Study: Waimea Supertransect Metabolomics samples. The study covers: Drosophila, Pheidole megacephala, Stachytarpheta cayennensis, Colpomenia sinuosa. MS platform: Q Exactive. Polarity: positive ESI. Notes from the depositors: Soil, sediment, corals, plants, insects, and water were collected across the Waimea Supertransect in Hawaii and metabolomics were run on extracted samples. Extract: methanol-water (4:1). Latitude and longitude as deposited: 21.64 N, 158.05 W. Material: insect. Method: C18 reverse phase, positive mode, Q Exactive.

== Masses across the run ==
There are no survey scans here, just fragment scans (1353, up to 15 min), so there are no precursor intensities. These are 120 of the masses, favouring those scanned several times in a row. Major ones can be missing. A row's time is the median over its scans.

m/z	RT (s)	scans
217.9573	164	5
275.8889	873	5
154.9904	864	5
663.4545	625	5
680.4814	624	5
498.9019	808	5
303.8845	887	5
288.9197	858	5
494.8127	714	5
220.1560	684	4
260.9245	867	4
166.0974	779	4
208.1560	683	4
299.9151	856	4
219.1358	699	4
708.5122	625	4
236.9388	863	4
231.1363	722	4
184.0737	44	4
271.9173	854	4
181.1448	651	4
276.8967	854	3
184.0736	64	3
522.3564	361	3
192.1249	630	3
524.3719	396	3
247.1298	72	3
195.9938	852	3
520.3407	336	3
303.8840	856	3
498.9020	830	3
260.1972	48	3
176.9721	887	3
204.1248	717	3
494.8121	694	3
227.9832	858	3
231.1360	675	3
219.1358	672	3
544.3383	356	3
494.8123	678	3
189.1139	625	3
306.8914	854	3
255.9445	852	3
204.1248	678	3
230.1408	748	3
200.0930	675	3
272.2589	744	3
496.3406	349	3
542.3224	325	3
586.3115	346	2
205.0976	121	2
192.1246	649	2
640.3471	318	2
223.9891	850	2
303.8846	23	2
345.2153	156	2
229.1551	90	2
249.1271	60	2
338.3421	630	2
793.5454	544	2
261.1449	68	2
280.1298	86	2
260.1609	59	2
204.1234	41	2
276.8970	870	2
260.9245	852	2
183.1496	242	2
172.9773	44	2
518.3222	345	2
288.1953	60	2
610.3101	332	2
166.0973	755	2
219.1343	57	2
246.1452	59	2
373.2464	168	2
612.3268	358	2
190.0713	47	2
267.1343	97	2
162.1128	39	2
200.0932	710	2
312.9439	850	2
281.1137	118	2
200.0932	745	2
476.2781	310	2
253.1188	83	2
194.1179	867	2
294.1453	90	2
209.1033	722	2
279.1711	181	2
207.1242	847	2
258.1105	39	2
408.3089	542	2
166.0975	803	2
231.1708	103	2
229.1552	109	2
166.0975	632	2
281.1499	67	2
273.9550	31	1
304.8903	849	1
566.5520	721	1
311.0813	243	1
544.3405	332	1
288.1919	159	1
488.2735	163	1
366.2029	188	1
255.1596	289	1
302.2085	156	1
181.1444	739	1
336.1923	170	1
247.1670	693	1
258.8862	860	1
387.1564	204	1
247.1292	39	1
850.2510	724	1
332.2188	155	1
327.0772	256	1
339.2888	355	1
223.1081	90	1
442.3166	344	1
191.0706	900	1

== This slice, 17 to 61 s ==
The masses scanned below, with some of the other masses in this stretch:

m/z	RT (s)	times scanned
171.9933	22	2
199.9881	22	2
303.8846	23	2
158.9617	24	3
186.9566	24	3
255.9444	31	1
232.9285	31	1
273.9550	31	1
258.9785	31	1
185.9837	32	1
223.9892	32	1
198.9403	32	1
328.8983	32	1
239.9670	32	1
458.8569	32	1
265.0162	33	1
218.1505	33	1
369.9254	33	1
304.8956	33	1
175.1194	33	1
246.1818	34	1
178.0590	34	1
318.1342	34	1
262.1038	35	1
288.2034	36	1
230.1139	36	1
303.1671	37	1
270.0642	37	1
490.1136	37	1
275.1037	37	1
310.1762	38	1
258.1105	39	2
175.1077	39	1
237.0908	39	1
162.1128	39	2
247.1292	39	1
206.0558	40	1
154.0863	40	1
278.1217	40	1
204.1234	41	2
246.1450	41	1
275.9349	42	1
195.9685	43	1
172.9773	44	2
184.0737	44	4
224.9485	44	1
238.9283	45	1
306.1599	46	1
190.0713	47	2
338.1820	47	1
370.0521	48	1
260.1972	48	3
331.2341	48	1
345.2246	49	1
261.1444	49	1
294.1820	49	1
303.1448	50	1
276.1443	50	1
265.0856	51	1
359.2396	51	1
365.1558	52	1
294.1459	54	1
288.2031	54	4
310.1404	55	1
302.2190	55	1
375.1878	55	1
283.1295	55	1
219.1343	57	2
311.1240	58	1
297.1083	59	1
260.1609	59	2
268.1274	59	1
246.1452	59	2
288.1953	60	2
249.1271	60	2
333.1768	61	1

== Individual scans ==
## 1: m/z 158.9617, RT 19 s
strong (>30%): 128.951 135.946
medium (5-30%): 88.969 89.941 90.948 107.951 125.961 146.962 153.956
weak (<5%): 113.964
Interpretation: Likely salt cluster ion.

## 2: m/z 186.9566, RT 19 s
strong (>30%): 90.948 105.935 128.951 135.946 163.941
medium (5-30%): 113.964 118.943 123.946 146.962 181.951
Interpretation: Likely inorganic or metal-containing ion.

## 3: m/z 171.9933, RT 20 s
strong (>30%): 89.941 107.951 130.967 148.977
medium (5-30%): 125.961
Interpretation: Likely inorganic or metal-containing ion.

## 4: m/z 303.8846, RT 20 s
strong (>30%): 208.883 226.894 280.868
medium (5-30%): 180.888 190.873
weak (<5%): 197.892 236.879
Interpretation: Likely inorganic or metal-containing ion.

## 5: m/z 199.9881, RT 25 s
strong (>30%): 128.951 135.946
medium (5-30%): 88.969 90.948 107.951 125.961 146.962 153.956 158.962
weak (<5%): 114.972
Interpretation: Likely inorganic or metal-containing ion.

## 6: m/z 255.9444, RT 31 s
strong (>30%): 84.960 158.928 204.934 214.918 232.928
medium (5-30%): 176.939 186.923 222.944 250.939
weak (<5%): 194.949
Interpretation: Likely inorganic or metal-containing ion.

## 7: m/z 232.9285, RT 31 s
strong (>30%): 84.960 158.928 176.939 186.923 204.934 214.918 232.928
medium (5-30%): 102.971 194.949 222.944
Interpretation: Likely inorganic or metal-containing ion.

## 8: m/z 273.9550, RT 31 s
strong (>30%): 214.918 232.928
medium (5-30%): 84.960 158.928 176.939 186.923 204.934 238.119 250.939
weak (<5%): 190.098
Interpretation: Likely inorganic or metal-containing ion.

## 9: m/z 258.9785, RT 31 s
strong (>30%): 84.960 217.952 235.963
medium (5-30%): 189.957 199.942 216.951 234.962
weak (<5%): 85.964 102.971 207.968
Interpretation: Likely inorganic or metal-containing ion.

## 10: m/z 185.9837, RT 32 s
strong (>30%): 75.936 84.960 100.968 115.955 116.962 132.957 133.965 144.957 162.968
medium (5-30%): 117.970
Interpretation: Likely inorganic or metal-containing ion.

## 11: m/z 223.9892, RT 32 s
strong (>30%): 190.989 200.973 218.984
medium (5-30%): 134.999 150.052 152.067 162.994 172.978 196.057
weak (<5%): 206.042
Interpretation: Likely metal adduct ion.

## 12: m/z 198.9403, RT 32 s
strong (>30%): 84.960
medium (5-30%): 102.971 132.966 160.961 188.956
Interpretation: Likely inorganic or metal-containing ion.

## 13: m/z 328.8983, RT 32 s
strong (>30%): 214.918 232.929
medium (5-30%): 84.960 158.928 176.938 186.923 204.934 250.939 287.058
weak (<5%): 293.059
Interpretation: Likely inorganic or metal-containing ion.

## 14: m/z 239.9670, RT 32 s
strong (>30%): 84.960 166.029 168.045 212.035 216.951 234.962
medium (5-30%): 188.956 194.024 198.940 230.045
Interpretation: Likely inorganic or metal-containing ion. This scan alone may not settle the call.

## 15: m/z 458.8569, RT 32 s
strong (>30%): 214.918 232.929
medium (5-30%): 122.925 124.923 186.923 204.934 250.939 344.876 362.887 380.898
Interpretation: Likely inorganic or metal-containing ion.

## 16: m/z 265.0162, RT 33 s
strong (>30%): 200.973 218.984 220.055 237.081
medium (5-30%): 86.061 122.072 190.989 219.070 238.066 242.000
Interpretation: No confident formula. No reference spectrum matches.

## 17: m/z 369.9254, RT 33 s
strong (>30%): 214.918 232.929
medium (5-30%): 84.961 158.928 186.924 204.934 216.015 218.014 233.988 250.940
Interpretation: Likely inorganic or metal-containing ion.

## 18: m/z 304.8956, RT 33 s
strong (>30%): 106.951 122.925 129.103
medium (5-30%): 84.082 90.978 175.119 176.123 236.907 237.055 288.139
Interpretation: Likely inorganic or metal-containing ion.

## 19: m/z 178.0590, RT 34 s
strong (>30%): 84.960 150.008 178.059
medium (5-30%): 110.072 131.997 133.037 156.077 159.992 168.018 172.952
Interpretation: Composition C6H9N3NaO2+; not identified further. This scan alone may not settle the call. Much of the strong signal is not assigned to this ion.

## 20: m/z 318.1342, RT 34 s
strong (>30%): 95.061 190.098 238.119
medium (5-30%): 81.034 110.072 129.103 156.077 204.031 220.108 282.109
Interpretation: Best ion formula, uncertain: C17H20NO5+. This scan alone may not settle the call.

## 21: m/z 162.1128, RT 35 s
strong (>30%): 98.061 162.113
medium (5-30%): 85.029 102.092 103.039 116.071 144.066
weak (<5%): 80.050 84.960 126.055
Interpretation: Composition C7H16NO3+; not identified further. This scan alone may not settle the call.
Annotated peaks: 80.050: C5H6N+ | 85.029: C4H5O2+ | 98.061: C5H8NO+ | 102.092: C5H12NO+ | 103.039: C4H7O3+ | 116.071: C5H10NO2+ | 162.113: C7H16NO3+ (precursor)

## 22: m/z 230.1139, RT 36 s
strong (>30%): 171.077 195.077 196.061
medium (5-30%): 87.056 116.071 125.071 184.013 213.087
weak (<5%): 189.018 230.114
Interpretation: Composition C9H16N3O4+; not identified further. Class: Carboxylic acids and derivatives.
Annotated peaks: 87.056: C3H7N2O+ | 116.071: C5H10NO2+ | 125.071: C6H9N2O+ | 171.077: C7H11N2O3+ | 195.077: C9H11N2O3+ | 230.114: C9H16N3O4+ (precursor)

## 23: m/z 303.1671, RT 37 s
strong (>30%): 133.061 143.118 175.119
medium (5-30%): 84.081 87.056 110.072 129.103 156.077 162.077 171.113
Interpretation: Likely formula C12H22N4O5 ([M+H]+, ion C12H23N4O5+).
Annotated peaks: 84.081: C5H10N+ | 87.056: C3H7N2O+ | 110.072: C5H8N3+ | 129.103: C6H13N2O+ | 133.061: C4H9N2O3+ | 143.118: C7H15N2O+ | 156.077: C6H10N3O2+ | 162.077: C6H12NO4+ | 171.113: C8H15N2O2+ | 175.119: C6H15N4O2+

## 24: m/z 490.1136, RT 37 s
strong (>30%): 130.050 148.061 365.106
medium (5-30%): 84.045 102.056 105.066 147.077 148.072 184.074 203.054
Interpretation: Low-mass fragments fit 147.077 C5H11N2O3+, 130.050 C5H8NO3+, 105.066 C3H9N2O2+, 102.056 C4H8NO2+, 84.045 C4H6NO+. Ranked ion formulas (unconfirmed): C18H24N3O11S+ 0.23. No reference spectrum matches.

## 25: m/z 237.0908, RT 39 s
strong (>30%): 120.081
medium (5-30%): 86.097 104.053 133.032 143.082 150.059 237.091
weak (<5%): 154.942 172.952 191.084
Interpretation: Ranked ion formulas (unconfirmed): C8H17N2O4S+ 0.90. If right, neutral C8H16N2O4S, [M+H]+. Under C8H17N2O4S+: assigned product ions: 150.059 C5H12NO2S+, 143.082 C6H11N2O2+, 133.032 C5H9O2S+, 120.081 C8H10N+, 104.053 C4H10NS+, 86.097 C5H12N+. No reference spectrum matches.

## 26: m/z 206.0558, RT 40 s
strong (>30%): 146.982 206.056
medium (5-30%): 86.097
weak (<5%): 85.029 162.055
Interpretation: [M+Na]+ of C5H14NO4P, probably Phosphocholine, C[N+](C)(C)CCOP(=O)([O-])O. Class: Organic phosphoric acids and derivatives.
Chance of each structure for C5H14NO4P [M+Na]+: Phosphocholine, C[N+](C)(C)CCOP(=O)([O-])O (0.72) | other (0.28)
Annotated peaks: 86.097: C5H12N+ | 146.982: C2H5NaO4P+ | 206.056: C5H14NNaO4P+ (precursor)

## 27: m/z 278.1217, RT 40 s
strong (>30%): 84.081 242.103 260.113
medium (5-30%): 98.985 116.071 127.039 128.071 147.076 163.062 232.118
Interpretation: Precursor loses H2O to 260.113. Low-mass fragments fit 128.071 C6H10NO2+, 116.071 C5H10NO2+, 84.081 C5H10N+. No confident formula. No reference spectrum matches.

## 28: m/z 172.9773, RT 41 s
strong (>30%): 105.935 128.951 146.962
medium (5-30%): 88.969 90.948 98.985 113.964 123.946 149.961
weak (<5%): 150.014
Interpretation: Likely inorganic or metal-containing ion.

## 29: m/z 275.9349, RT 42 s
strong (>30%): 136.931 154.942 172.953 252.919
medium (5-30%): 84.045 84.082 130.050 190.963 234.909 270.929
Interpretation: Likely inorganic or metal-containing ion.

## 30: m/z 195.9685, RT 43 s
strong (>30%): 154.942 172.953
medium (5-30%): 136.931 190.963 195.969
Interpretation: Likely inorganic or metal-containing ion.

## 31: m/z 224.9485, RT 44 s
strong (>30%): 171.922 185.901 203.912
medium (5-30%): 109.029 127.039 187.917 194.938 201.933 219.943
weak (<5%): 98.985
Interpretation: Likely inorganic or metal-containing ion.

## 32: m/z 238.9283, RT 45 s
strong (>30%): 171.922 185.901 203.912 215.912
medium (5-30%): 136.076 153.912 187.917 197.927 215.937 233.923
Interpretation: Likely inorganic or metal-containing ion.

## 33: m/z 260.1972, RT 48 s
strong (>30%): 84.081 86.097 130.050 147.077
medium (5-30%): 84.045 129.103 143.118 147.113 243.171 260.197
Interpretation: Likely formula C12H25N3O3 ([M+H]+, ion C12H26N3O3+). Class: Carboxylic acids and derivatives.
Chance of each structure for C12H25N3O3 [M+H]+: Lysyl-Isoleucine, CCC(C)C(NC(=O)C(N)CCCCN)C(=O)O (0.09) | isoleucyl-lysine, CCC(C)C(N)C(=O)NC(CCCCN)C(=O)O (0.05) | H-Lys-Leu-OH, CC(C)CC(NC(=O)C(N)CCCCN)C(=O)O (0.05) | 6-amino-2-(2-aminohexanoylamino)hexanoic acid, CCCCC(N)C(=O)NC(CCCCN)C(=O)O (0.03) | other (0.78)
Annotated peaks: 84.045: C4H6NO+ | 84.081: C5H10N+ | 86.097: C5H12N+ | 129.103: C6H13N2O+ | 130.050: C5H8NO3+ | 143.118: C7H15N2O+ | 147.077: C5H11N2O3+ | 147.113: C6H15N2O2+ | 243.171: C12H23N2O3+ | 260.197: C12H26N3O3+ (precursor)

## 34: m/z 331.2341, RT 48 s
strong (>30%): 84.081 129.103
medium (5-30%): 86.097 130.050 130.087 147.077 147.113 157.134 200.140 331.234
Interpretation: [M+H]+ of C15H30N4O4; a weak lead is Lys-Ala-Leu, CC(C)CC(NC(=O)C(C)NC(=O)C(N)CCCCN)C(=O)O or something close to it. Class: Polypeptides.
Annotated peaks: 84.081: C5H10N+ | 86.097: C5H12N+ | 129.103: C6H13N2O+ | 130.050: C5H8NO3+ | 130.087: C6H12NO2+ | 147.077: C5H11N2O3+ | 147.113: C6H15N2O2+ | 157.134: C8H17N2O+ | 200.140: C9H18N3O2+ | 331.234: C15H31N4O4+ (precursor)

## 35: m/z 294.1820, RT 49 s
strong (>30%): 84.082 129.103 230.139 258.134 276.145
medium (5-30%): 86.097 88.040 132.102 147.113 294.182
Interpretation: Likely formula C15H23N3O3 ([M+H]+, ion C15H24N3O3+).
Chance of each structure for C15H23N3O3 [M+H]+: Lysylphenylalanine, NCCCCC(N)C(=O)NC(Cc1ccccc1)C(=O)O (0.47) | phenylalanyllysine, NCCCCC(NC(=O)C(N)Cc1ccccc1)C(=O)O (0.06) | other (0.47)
Annotated peaks: 84.082: C5H10N+ | 86.097: C5H12N+ | 88.040: C3H6NO2+ | 129.103: C6H13N2O+ | 132.102: C6H14NO2+ | 147.113: C6H15N2O2+ | 294.182: C15H24N3O3+ (precursor)

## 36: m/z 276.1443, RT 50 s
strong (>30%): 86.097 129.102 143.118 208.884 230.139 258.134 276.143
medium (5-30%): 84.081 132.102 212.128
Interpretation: Precursor loses H2O to 258.134, CH2O2 to 230.139, CH2O2 + H2O to 212.128. Ranked ion formulas (unconfirmed): C12H22NO6+ 0.93. If right, neutral C12H21NO6, [M+H]+. Under C12H22NO6+: fragments: 258.134 C12H20NO5+, 230.139 C11H20NO4+, 212.128 C11H18NO3+, 132.102 C6H14NO2+, 86.097 C5H12N+, 84.081 C5H10N+. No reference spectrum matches.

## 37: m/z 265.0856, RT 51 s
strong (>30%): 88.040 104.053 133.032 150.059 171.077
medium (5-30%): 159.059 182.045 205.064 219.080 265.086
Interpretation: [M+H]+ of C9H16N2O5S; a weak lead is Asp-Met, CSCCC(NC(=O)C(N)CC(=O)O)C(=O)O or something close to it. Class: Carboxylic acids and derivatives.
Annotated peaks: 88.040: C3H6NO2+ | 104.053: C4H10NS+ | 133.032: C5H9O2S+ | 150.059: C5H12NO2S+ | 159.059: C6H11N2OS+ | 171.077: C7H11N2O3+ | 182.045: C8H8NO4+ | 205.064: C7H13N2O3S+ | 219.080: C8H15N2O3S+ | 265.086: C9H17N2O5S+ (precursor)

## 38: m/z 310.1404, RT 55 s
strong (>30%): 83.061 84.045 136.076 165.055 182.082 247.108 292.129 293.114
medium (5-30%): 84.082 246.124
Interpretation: [M+H]+ of C14H19N3O5; probably Gln-Tyr, NC(=O)CCC(N)C(=O)NC(Cc1ccc(O)cc1)C(=O)O or a near isomer. Class: Carboxylic acids and derivatives.
Annotated peaks: 83.061: C4H7N2+ | 84.045: C4H6NO+ | 84.082: C5H10N+ | 136.076: C8H10NO+ | 165.055: C9H9O3+ | 182.082: C9H12NO3+ | 246.124: C13H16N3O2+ | 247.108: C13H15N2O3+ | 292.129: C14H18N3O4+ | 293.114: C14H17N2O5+

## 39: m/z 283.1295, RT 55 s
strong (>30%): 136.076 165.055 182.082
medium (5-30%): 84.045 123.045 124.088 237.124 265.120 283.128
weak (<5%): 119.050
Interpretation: [M+H]+ of C13H18N2O5; a weak lead is Thr-Tyr, CC(O)C(N)C(=O)NC(Cc1ccc(O)cc1)C(=O)O or something close to it. Class: Carboxylic acids and derivatives.
Annotated peaks: 84.045: C4H6NO+ | 119.050: C8H7O+ | 123.045: C7H7O2+ | 136.076: C8H10NO+ | 165.055: C9H9O3+ | 182.082: C9H12NO3+ | 237.124: C12H17N2O3+ | 265.120: C13H17N2O4+ | 283.128: C13H19N2O5+ (precursor)

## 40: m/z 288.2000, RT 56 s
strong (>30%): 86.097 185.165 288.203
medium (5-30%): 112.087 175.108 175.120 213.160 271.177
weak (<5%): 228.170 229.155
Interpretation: Low-mass fragments fit 86.097 C5H12N+. No confident formula. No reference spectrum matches.

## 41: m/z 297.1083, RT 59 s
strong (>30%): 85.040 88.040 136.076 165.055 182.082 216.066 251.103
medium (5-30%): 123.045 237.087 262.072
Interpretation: [M+H]+ of C13H16N2O6; probably Aspartyltyrosine, NC(CC(=O)O)C(=O)NC(Cc1ccc(O)cc1)C(=O)O or a near isomer. Class: Carboxylic acids and derivatives.
Annotated peaks: 85.040: C3H5N2O+ | 88.040: C3H6NO2+ | 123.045: C7H7O2+ | 136.076: C8H10NO+ | 165.055: C9H9O3+ | 182.082: C9H12NO3+ | 216.066: C12H10NO3+ | 251.103: C12H15N2O4+ | 262.072: C13H12NO5+

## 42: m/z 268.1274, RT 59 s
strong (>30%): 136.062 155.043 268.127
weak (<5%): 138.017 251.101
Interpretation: Likely formula C10H19N3O4 ([M+Na]+, ion C10H19N3NaO4+). Class: Carboxylic acids and derivatives.
Chance of each structure for C10H19N3O4 [M+Na]+: Ile-Asn, CCC(C)C(N)C(=O)NC(CC(N)=O)C(=O)O (0.09) | leucylasparagine, CC(C)CC(N)C(=O)NC(CC(N)=O)C(=O)O (0.05) | other (0.86)
Annotated peaks: 155.043: C4H8N2NaO3+ | 251.101: C10H16N2NaO4+ | 268.127: C10H19N3NaO4+ (precursor)

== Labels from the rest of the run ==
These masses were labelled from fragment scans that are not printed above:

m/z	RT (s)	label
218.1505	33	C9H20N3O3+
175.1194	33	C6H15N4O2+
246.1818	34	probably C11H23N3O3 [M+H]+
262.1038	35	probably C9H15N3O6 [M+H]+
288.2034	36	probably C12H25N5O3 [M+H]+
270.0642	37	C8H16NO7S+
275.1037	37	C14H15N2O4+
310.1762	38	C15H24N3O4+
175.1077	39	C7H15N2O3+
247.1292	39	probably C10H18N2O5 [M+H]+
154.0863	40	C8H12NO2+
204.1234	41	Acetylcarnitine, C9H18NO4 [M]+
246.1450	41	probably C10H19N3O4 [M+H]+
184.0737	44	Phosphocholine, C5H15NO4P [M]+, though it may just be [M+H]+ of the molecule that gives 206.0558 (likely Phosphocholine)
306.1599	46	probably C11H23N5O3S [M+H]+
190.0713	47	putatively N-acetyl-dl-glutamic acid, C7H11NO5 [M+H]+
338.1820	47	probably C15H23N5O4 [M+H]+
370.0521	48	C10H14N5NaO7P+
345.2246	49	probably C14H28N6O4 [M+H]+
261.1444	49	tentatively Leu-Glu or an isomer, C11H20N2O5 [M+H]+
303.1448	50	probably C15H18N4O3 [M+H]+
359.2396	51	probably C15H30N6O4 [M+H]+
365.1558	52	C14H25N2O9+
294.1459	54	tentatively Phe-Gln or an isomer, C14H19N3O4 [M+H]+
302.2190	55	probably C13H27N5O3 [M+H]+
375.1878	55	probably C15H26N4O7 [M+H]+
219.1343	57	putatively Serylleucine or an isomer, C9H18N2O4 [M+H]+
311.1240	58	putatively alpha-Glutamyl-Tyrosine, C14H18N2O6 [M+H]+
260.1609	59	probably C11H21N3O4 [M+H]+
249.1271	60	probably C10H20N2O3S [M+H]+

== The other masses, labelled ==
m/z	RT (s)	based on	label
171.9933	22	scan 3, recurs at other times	probably an inorganic or metal-containing ion (perhaps background, or a peak's tail)
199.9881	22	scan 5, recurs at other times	probably an inorganic or metal-containing ion (perhaps background, or a peak's tail)
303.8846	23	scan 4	probably an inorganic or metal-containing ion
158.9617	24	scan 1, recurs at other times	probably a salt cluster ion (perhaps background, or a peak's tail)
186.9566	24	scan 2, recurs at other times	probably an inorganic or metal-containing ion (perhaps background, or a peak's tail)
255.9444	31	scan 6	probably an inorganic or metal-containing ion
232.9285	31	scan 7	probably an inorganic or metal-containing ion
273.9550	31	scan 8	probably an inorganic or metal-containing ion
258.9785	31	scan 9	probably an inorganic or metal-containing ion
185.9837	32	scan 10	probably an inorganic or metal-containing ion
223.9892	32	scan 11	probably a metal adduct ion
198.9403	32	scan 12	probably an inorganic or metal-containing ion
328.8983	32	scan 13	probably an inorganic or metal-containing ion
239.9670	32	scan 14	probably an inorganic or metal-containing ion
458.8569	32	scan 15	probably an inorganic or metal-containing ion
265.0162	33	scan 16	unknown
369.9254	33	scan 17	probably an inorganic or metal-containing ion
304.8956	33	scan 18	probably an inorganic or metal-containing ion
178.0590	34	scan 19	probably C6H9N3NaO2+ (the spectrum may be mixed)
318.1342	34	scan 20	tentatively C17H20NO5+
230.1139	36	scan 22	C9H16N3O4+
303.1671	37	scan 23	probably C12H22N4O5 [M+H]+
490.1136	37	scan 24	unknown
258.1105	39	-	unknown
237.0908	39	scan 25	unknown
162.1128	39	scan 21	probably C7H16NO3+
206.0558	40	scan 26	likely Phosphocholine, C5H14NO4P [M+Na]+
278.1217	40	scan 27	unknown
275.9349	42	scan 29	probably an inorganic or metal-containing ion
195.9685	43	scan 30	probably an inorganic or metal-containing ion
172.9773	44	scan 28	probably an inorganic or metal-containing ion
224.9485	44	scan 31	probably an inorganic or metal-containing ion
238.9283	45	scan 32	probably an inorganic or metal-containing ion
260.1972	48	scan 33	probably C12H25N3O3 [M+H]+
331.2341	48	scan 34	tentatively Lys-Ala-Leu or an isomer, C15H30N4O4 [M+H]+
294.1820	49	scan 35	probably C15H23N3O3 [M+H]+
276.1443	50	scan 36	unknown
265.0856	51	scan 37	tentatively Asp-Met or an isomer, C9H16N2O5S [M+H]+
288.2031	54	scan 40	unknown
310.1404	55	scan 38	likely Gln-Tyr or an isomer, C14H19N3O5 [M+H]+
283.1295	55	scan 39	tentatively Thr-Tyr or an isomer, C13H18N2O5 [M+H]+
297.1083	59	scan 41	likely Aspartyltyrosine or an isomer, C13H16N2O6 [M+H]+
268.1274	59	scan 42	probably C10H19N3O4 [M+Na]+
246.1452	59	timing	probably [M+H]+ of the molecule that gives 268.1274 (C10H19N3O4)
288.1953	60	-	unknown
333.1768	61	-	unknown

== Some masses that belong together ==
- At 59 s, 2 masses probably come from one molecule, C10H19N3O4: 268.1274 [M+Na]+ and 246.1452 [M+H]+.